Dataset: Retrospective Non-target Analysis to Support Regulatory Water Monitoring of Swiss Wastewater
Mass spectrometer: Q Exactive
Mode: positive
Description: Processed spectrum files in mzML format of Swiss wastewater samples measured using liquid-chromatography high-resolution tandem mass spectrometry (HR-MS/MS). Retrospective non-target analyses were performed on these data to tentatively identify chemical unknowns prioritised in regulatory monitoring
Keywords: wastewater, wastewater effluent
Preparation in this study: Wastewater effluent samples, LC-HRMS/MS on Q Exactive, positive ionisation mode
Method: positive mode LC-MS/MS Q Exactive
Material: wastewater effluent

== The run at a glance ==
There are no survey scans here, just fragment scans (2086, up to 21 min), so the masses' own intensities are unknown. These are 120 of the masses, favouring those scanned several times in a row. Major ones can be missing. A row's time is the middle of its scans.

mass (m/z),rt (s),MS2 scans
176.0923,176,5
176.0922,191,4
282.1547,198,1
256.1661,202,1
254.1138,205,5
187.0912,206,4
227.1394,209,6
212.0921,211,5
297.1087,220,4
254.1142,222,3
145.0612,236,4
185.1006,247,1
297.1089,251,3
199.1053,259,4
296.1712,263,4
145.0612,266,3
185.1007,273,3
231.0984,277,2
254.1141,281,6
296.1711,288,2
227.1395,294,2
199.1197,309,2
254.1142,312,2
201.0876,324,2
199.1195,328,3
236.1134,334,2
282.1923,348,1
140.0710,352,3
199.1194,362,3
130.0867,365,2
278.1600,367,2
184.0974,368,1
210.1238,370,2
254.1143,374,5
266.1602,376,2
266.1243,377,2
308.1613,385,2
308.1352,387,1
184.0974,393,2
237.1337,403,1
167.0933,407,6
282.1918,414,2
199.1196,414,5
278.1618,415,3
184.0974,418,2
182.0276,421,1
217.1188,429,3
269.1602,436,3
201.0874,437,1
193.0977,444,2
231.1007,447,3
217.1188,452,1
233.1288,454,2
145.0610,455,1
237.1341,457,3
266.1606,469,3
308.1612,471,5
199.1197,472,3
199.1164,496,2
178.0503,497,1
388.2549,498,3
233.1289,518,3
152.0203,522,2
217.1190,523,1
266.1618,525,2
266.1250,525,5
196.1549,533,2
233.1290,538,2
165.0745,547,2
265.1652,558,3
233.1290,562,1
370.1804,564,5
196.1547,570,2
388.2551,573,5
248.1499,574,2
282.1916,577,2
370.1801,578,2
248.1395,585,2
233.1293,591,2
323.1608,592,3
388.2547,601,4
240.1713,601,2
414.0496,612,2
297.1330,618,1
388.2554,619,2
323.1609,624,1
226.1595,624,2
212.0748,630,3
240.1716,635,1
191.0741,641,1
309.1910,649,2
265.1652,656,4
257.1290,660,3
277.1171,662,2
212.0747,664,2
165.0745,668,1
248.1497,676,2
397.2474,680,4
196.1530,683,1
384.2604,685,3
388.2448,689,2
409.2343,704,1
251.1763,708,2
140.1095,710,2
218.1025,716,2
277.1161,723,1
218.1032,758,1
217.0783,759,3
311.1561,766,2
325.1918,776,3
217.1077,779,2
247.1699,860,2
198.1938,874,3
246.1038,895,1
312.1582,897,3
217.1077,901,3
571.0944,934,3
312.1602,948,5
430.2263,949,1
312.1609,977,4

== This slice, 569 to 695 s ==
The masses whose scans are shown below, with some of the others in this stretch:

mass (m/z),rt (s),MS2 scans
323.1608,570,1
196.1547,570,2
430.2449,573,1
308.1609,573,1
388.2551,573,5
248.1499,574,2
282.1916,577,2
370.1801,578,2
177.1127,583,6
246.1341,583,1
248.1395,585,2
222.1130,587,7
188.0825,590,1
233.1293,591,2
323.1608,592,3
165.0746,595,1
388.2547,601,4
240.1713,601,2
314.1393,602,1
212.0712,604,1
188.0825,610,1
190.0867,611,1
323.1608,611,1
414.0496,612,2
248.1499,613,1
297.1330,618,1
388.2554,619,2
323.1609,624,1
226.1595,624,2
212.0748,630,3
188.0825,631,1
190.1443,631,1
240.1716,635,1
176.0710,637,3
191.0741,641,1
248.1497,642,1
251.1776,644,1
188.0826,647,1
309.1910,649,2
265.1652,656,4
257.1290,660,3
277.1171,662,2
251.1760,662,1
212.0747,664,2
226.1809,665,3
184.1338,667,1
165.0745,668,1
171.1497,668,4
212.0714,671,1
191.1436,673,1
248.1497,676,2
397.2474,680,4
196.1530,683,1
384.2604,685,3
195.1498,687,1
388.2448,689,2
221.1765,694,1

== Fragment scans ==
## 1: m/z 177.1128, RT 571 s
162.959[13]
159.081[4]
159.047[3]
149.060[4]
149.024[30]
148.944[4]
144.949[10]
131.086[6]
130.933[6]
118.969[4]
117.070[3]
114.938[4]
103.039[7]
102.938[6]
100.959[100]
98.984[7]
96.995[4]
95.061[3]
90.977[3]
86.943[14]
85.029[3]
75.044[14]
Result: Ion formula probably C8H17O4+. The call may need more than this one scan. Some main peaks are unassigned, so the spectrum may be mixed.

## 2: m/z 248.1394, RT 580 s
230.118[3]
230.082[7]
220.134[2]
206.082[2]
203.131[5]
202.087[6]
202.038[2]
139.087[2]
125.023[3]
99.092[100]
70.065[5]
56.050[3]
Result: Tentative formulas, best first: C13H18N3O2+, score 0.09. Fragments with one fitting formula: 99.092 C5H11N2+.

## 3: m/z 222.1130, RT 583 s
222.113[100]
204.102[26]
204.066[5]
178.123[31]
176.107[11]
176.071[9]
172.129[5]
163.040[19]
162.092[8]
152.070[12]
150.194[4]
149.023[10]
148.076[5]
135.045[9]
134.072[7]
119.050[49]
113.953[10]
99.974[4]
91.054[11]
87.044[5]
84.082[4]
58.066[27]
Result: Composition C12H16NO3+; not identified further. (p = 0.99).
Peak assignments:
- 58.066 C3H8N+
- 84.082 C5H10N+
- 87.044 C4H7O2+
- 91.054 C7H7+
- 119.050 C8H7O+
- 135.045 C8H7O2+
- 148.076 C9H10NO+
- 149.023 C8H5O3+
- 152.070 C8H10NO2+
- 162.092 C10H12NO+
- 163.040 C9H7O3+
- 176.071 C10H10NO2+
- 176.107 C11H14NO+
- 178.123 C11H16NO+
- 204.102 C12H14NO2+
- 222.113 precursor

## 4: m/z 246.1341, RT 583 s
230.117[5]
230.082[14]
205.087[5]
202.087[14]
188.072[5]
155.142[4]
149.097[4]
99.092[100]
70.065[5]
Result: Fragments with one fitting formula: 99.092 C5H11N2+, 70.065 C4H8N+.

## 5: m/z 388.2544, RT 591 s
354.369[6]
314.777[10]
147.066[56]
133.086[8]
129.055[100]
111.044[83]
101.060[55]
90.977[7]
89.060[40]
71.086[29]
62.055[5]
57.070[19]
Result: Reads as magnesium adduct ion (MgC18H38NO6+). (p = 0.58)

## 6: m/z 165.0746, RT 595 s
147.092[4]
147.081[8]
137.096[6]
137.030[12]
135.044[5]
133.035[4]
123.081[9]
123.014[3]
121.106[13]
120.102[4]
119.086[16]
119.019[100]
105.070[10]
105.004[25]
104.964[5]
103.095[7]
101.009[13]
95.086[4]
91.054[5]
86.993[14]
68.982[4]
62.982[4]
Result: Fragments with one fitting formula: 119.086 C9H11+, 105.070 C8H9+.

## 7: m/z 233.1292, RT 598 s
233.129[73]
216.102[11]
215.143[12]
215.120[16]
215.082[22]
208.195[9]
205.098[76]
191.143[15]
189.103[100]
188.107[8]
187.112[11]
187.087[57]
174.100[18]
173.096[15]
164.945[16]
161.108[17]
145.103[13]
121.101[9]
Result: Composition C13H17N2O2+; not identified further. (p = 0.93).
Peak assignments:
- 121.101 C9H13+
- 161.108 C10H13N2+
- 173.096 C12H13O+
- 187.087 C11H11N2O+
- 188.107 C12H14NO+
- 189.103 C11H13N2O+
- 205.098 C11H13N2O2+
- 216.102 C13H14NO2+
- 233.129 precursor

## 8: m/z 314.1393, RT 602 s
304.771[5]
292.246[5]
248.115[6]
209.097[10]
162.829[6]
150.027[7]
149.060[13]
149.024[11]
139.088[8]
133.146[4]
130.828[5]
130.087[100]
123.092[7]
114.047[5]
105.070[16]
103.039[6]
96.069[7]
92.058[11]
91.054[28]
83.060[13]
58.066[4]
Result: Likely formula C18H19NO4 ([M+H]+, ion C18H20NO4+). (p = 0.80).
Peak assignments:
- 58.066 C3H8N+
- 91.054 C7H7+
- 103.039 C4H7O3+
- 105.070 C8H9+
- 130.087 C6H12NO2+
- 149.024 C8H5O3+
- 149.060 C9H9O2+
- 209.097 C15H13O+

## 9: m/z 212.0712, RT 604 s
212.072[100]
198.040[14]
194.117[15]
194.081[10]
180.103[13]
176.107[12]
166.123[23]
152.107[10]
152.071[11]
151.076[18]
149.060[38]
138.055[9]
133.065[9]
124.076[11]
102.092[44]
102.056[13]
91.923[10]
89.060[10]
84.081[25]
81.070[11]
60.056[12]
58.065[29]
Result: Fragments with one fitting formula: 102.056 C4H8NO2+, 89.060 C4H9O2+, 58.065 C3H8N+.

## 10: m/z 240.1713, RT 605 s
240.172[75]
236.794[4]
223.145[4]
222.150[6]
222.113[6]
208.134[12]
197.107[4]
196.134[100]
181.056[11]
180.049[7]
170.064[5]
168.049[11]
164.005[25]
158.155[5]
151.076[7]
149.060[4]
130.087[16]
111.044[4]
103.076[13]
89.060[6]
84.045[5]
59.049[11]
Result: Composition C12H22N3O2+; not identified further. (p = 0.96).
Peak assignments:
- 59.049 C3H7O+
- 84.045 C4H6NO+
- 103.076 C5H11O2+
- 111.044 C6H7O2+
- 130.087 C6H12NO2+
- 151.076 C9H11O2+
- 158.155 C9H20NO+
- 196.134 C11H18NO2+
- 240.172 precursor

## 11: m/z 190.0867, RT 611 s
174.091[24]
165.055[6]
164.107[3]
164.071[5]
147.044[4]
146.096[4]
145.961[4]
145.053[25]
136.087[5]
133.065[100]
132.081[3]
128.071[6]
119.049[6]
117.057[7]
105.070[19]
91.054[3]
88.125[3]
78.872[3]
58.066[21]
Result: Composition C11H12NO2+; not identified further. (p = 0.98).
Peak assignments:
- 58.066 C3H8N+
- 105.070 C8H9+
- 119.049 C8H7O+
- 133.065 C9H9O+
- 145.053 C9H7NO+•
- 147.044 C9H7O2+
- 164.071 C9H10NO2+

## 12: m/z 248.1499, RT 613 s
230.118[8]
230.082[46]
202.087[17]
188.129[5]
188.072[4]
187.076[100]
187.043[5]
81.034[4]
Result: Ion formula probably C11H22NO5+. The call may need more than this one scan. Some main peaks are unassigned, so the spectrum may be mixed.

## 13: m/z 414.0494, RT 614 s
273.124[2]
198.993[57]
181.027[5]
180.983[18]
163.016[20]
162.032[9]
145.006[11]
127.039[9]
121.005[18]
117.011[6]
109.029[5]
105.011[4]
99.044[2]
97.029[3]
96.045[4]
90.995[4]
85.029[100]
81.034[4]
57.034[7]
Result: [M+NH4]+ of C12H19Cl3O8. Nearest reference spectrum Sucralose, OCC1OC(OC2(CCl)OC(CCl)C(O)C2O)C(O)C(O)C1Cl; the fit is partial, so an isomer is as likely. (Organic oxygen compounds > Organooxygen compounds).
Peak assignments:
- 85.029 C4H5O2+
- 121.005 C4H6ClO2+
- 127.039 C6H7O3+
- 145.006 C6H6ClO2+
- 162.032 C6H9ClNO2+
- 163.016 C6H8ClO3+
- 180.983 C6H7Cl2O2+
- 198.993 C6H9Cl2O3+

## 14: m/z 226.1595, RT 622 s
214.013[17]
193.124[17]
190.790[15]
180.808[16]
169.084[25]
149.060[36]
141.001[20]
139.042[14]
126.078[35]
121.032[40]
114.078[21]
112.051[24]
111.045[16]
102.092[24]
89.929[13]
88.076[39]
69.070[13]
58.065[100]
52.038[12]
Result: Fragments with one fitting formula: 69.070 C5H9+.

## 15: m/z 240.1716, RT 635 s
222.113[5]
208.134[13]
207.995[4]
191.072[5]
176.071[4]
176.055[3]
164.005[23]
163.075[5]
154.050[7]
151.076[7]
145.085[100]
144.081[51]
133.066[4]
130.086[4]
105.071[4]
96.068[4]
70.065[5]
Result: Tentative formulas, best first: C12H22N3O2+, score 0.37. Fragments with one fitting formula: 151.076 C9H11O2+, 70.065 C4H8N+.

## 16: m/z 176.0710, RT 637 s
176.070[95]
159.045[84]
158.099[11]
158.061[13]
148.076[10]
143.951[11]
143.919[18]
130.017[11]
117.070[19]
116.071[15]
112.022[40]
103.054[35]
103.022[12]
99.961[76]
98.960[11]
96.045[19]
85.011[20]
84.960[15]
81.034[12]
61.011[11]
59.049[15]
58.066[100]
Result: Losses from the precursor: NH3 to 159.045, H2O to 158.061, CO to 148.076. Fragments with one fitting formula: 148.076 C9H10NO+, 117.070 C9H9+, 103.054 C8H7+, 96.045 C5H6NO+, 81.034 C5H5O+.

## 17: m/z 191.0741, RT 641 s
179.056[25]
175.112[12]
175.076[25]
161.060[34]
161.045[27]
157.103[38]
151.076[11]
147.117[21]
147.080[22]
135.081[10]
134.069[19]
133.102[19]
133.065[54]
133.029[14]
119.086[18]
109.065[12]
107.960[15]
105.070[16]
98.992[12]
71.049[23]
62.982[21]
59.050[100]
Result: Fragments with one fitting formula: 71.049 C4H7O+, 59.050 C3H7O+.

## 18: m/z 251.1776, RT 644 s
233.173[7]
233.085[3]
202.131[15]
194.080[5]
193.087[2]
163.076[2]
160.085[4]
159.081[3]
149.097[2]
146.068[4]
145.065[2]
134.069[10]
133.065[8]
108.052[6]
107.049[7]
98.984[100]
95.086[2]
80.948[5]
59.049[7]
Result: Fragments with one fitting formula: 59.049 C3H7O+.

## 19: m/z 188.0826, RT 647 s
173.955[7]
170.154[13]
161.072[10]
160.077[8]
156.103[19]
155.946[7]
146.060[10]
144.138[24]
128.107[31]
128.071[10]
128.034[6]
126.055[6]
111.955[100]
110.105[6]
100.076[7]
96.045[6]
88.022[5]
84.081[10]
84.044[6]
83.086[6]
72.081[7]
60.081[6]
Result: Fragments with one fitting formula: 146.060 C9H8NO+, 128.107 C7H14NO+, 100.076 C5H10NO+, 96.045 C5H6NO+, 84.081 C5H10N+, 84.044 C4H6NO+, 83.086 C6H11+, 72.081 C4H10N+, 60.081 C3H10N+.

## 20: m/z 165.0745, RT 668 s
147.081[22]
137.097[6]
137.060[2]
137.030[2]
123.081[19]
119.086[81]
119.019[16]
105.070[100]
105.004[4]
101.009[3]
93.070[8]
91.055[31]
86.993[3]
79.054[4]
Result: Fragments with one fitting formula: 119.086 C9H11+, 105.070 C8H9+, 93.070 C7H9+, 91.055 C7H7+.

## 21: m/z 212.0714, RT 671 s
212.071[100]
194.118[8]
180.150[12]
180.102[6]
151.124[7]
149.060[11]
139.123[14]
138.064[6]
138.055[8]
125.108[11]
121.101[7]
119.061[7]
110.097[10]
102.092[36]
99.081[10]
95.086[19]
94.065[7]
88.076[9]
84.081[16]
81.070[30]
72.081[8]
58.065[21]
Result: Fragments with one fitting formula: 119.061 C7H7N2+, 88.076 C4H10NO+, 72.081 C4H10N+, 58.065 C3H8N+.

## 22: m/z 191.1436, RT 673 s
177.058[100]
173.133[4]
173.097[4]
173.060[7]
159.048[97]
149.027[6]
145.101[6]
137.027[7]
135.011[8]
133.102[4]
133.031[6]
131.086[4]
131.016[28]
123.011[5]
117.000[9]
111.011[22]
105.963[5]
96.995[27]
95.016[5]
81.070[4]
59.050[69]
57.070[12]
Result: Ion formula probably C13H19O+. Some main peaks are unassigned, so the spectrum may be mixed.

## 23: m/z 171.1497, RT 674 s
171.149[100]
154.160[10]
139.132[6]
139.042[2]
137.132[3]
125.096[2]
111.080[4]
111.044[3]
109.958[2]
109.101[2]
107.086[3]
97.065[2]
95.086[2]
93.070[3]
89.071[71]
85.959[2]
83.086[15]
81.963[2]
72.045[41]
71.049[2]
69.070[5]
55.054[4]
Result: [M+H]+ of C9H18N2O; best candidate, uncertain: 3-Cyclohexyl-1,1-dimethylurea, CN(C)C(=O)NC1CCCCC1. (p = 0.63).
Peak assignments:
- 55.054 C4H7+
- 69.070 C5H9+
- 72.045 C3H6NO+
- 83.086 C6H11+
- 89.071 C3H9N2O+
- 111.080 C7H11O+
- 171.149 precursor
Structure candidates for C9H18N2O [M+H]+, most likely first:
- 3-Cyclohexyl-1,1-dimethylurea, CN(C)C(=O)NC1CCCCC1, p=63%
- none of these, p=37%

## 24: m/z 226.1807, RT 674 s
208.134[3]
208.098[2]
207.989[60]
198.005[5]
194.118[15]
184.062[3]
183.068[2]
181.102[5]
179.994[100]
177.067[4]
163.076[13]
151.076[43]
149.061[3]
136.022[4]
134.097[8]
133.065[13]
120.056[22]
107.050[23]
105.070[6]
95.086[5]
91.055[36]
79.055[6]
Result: Ion formula probably C13H24NO2+. The call may need more than this one scan. Some main peaks are unassigned, so the spectrum may be mixed.

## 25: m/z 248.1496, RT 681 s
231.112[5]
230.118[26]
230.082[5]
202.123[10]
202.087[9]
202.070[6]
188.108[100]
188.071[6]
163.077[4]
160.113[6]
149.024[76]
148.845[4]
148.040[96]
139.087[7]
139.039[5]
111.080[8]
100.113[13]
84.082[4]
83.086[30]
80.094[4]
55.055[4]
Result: Fragments with one fitting formula: 139.087 C7H11N2O+, 100.113 C6H14N+, 83.086 C6H11+.

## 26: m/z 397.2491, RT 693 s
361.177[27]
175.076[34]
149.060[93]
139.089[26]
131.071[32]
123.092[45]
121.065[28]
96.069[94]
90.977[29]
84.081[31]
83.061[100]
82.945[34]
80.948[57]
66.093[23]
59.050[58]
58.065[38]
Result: Tentative formulas, best first: C24H33N2O3+, score 0.16. Fragments with one fitting formula: 123.092 C7H11N2+, 121.065 C8H9O+, 84.081 C5H10N+, 83.061 C4H7N2+, 59.050 C3H7O+, 58.065 C3H8N+.

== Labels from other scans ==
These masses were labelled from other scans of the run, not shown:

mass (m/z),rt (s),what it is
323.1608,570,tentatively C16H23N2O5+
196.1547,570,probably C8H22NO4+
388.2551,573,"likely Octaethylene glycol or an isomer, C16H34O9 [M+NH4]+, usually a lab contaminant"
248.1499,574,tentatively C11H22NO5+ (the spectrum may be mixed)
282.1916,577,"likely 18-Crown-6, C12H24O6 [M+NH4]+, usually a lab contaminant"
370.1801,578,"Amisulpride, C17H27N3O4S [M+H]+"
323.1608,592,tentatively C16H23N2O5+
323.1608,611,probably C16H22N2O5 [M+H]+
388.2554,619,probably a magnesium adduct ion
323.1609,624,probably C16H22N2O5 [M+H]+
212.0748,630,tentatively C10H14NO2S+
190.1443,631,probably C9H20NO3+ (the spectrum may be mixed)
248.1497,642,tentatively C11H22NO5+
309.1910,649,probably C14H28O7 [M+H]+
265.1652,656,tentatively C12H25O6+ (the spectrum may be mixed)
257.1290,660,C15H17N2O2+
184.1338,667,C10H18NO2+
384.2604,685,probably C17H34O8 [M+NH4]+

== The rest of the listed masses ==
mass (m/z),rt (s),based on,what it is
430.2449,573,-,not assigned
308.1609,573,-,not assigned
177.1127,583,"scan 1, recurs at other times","tentatively C8H17O4+ (the spectrum may be mixed) (perhaps background, or a peak's tail)"
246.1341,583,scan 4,not assigned
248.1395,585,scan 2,not assigned
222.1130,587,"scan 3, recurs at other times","C12H16NO3+ (perhaps background, or a peak's tail)"
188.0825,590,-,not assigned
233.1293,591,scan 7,C13H17N2O2+
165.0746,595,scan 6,not assigned
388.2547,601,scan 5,probably a magnesium adduct ion
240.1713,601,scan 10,C12H22N3O2+
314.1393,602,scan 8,probably C18H19NO4 [M+H]+
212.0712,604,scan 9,not assigned
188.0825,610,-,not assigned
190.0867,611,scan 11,C11H12NO2+
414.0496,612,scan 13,"tentatively Sucralose or an isomer, C12H19Cl3O8 [M+NH4]+"
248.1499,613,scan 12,tentatively C11H22NO5+ (the spectrum may be mixed)
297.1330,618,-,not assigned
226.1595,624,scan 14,not assigned
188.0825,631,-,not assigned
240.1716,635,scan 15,not assigned
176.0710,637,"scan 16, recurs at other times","not assigned (perhaps background, or a peak's tail)"
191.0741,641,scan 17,not assigned
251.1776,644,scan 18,not assigned
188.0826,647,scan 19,not assigned
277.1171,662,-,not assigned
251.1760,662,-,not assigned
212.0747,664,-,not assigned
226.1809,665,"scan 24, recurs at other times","tentatively C13H24NO2+ (the spectrum may be mixed) (perhaps background, or a peak's tail)"
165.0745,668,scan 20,not assigned
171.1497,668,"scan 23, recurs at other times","tentatively 3-Cyclohexyl-1,1-dimethylurea, C9H18N2O [M+H]+ (perhaps background, or a peak's tail)"
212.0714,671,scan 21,not assigned
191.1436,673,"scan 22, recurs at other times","tentatively C13H19O+ (the spectrum may be mixed) (perhaps background, or a peak's tail)"
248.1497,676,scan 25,not assigned
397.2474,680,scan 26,not assigned
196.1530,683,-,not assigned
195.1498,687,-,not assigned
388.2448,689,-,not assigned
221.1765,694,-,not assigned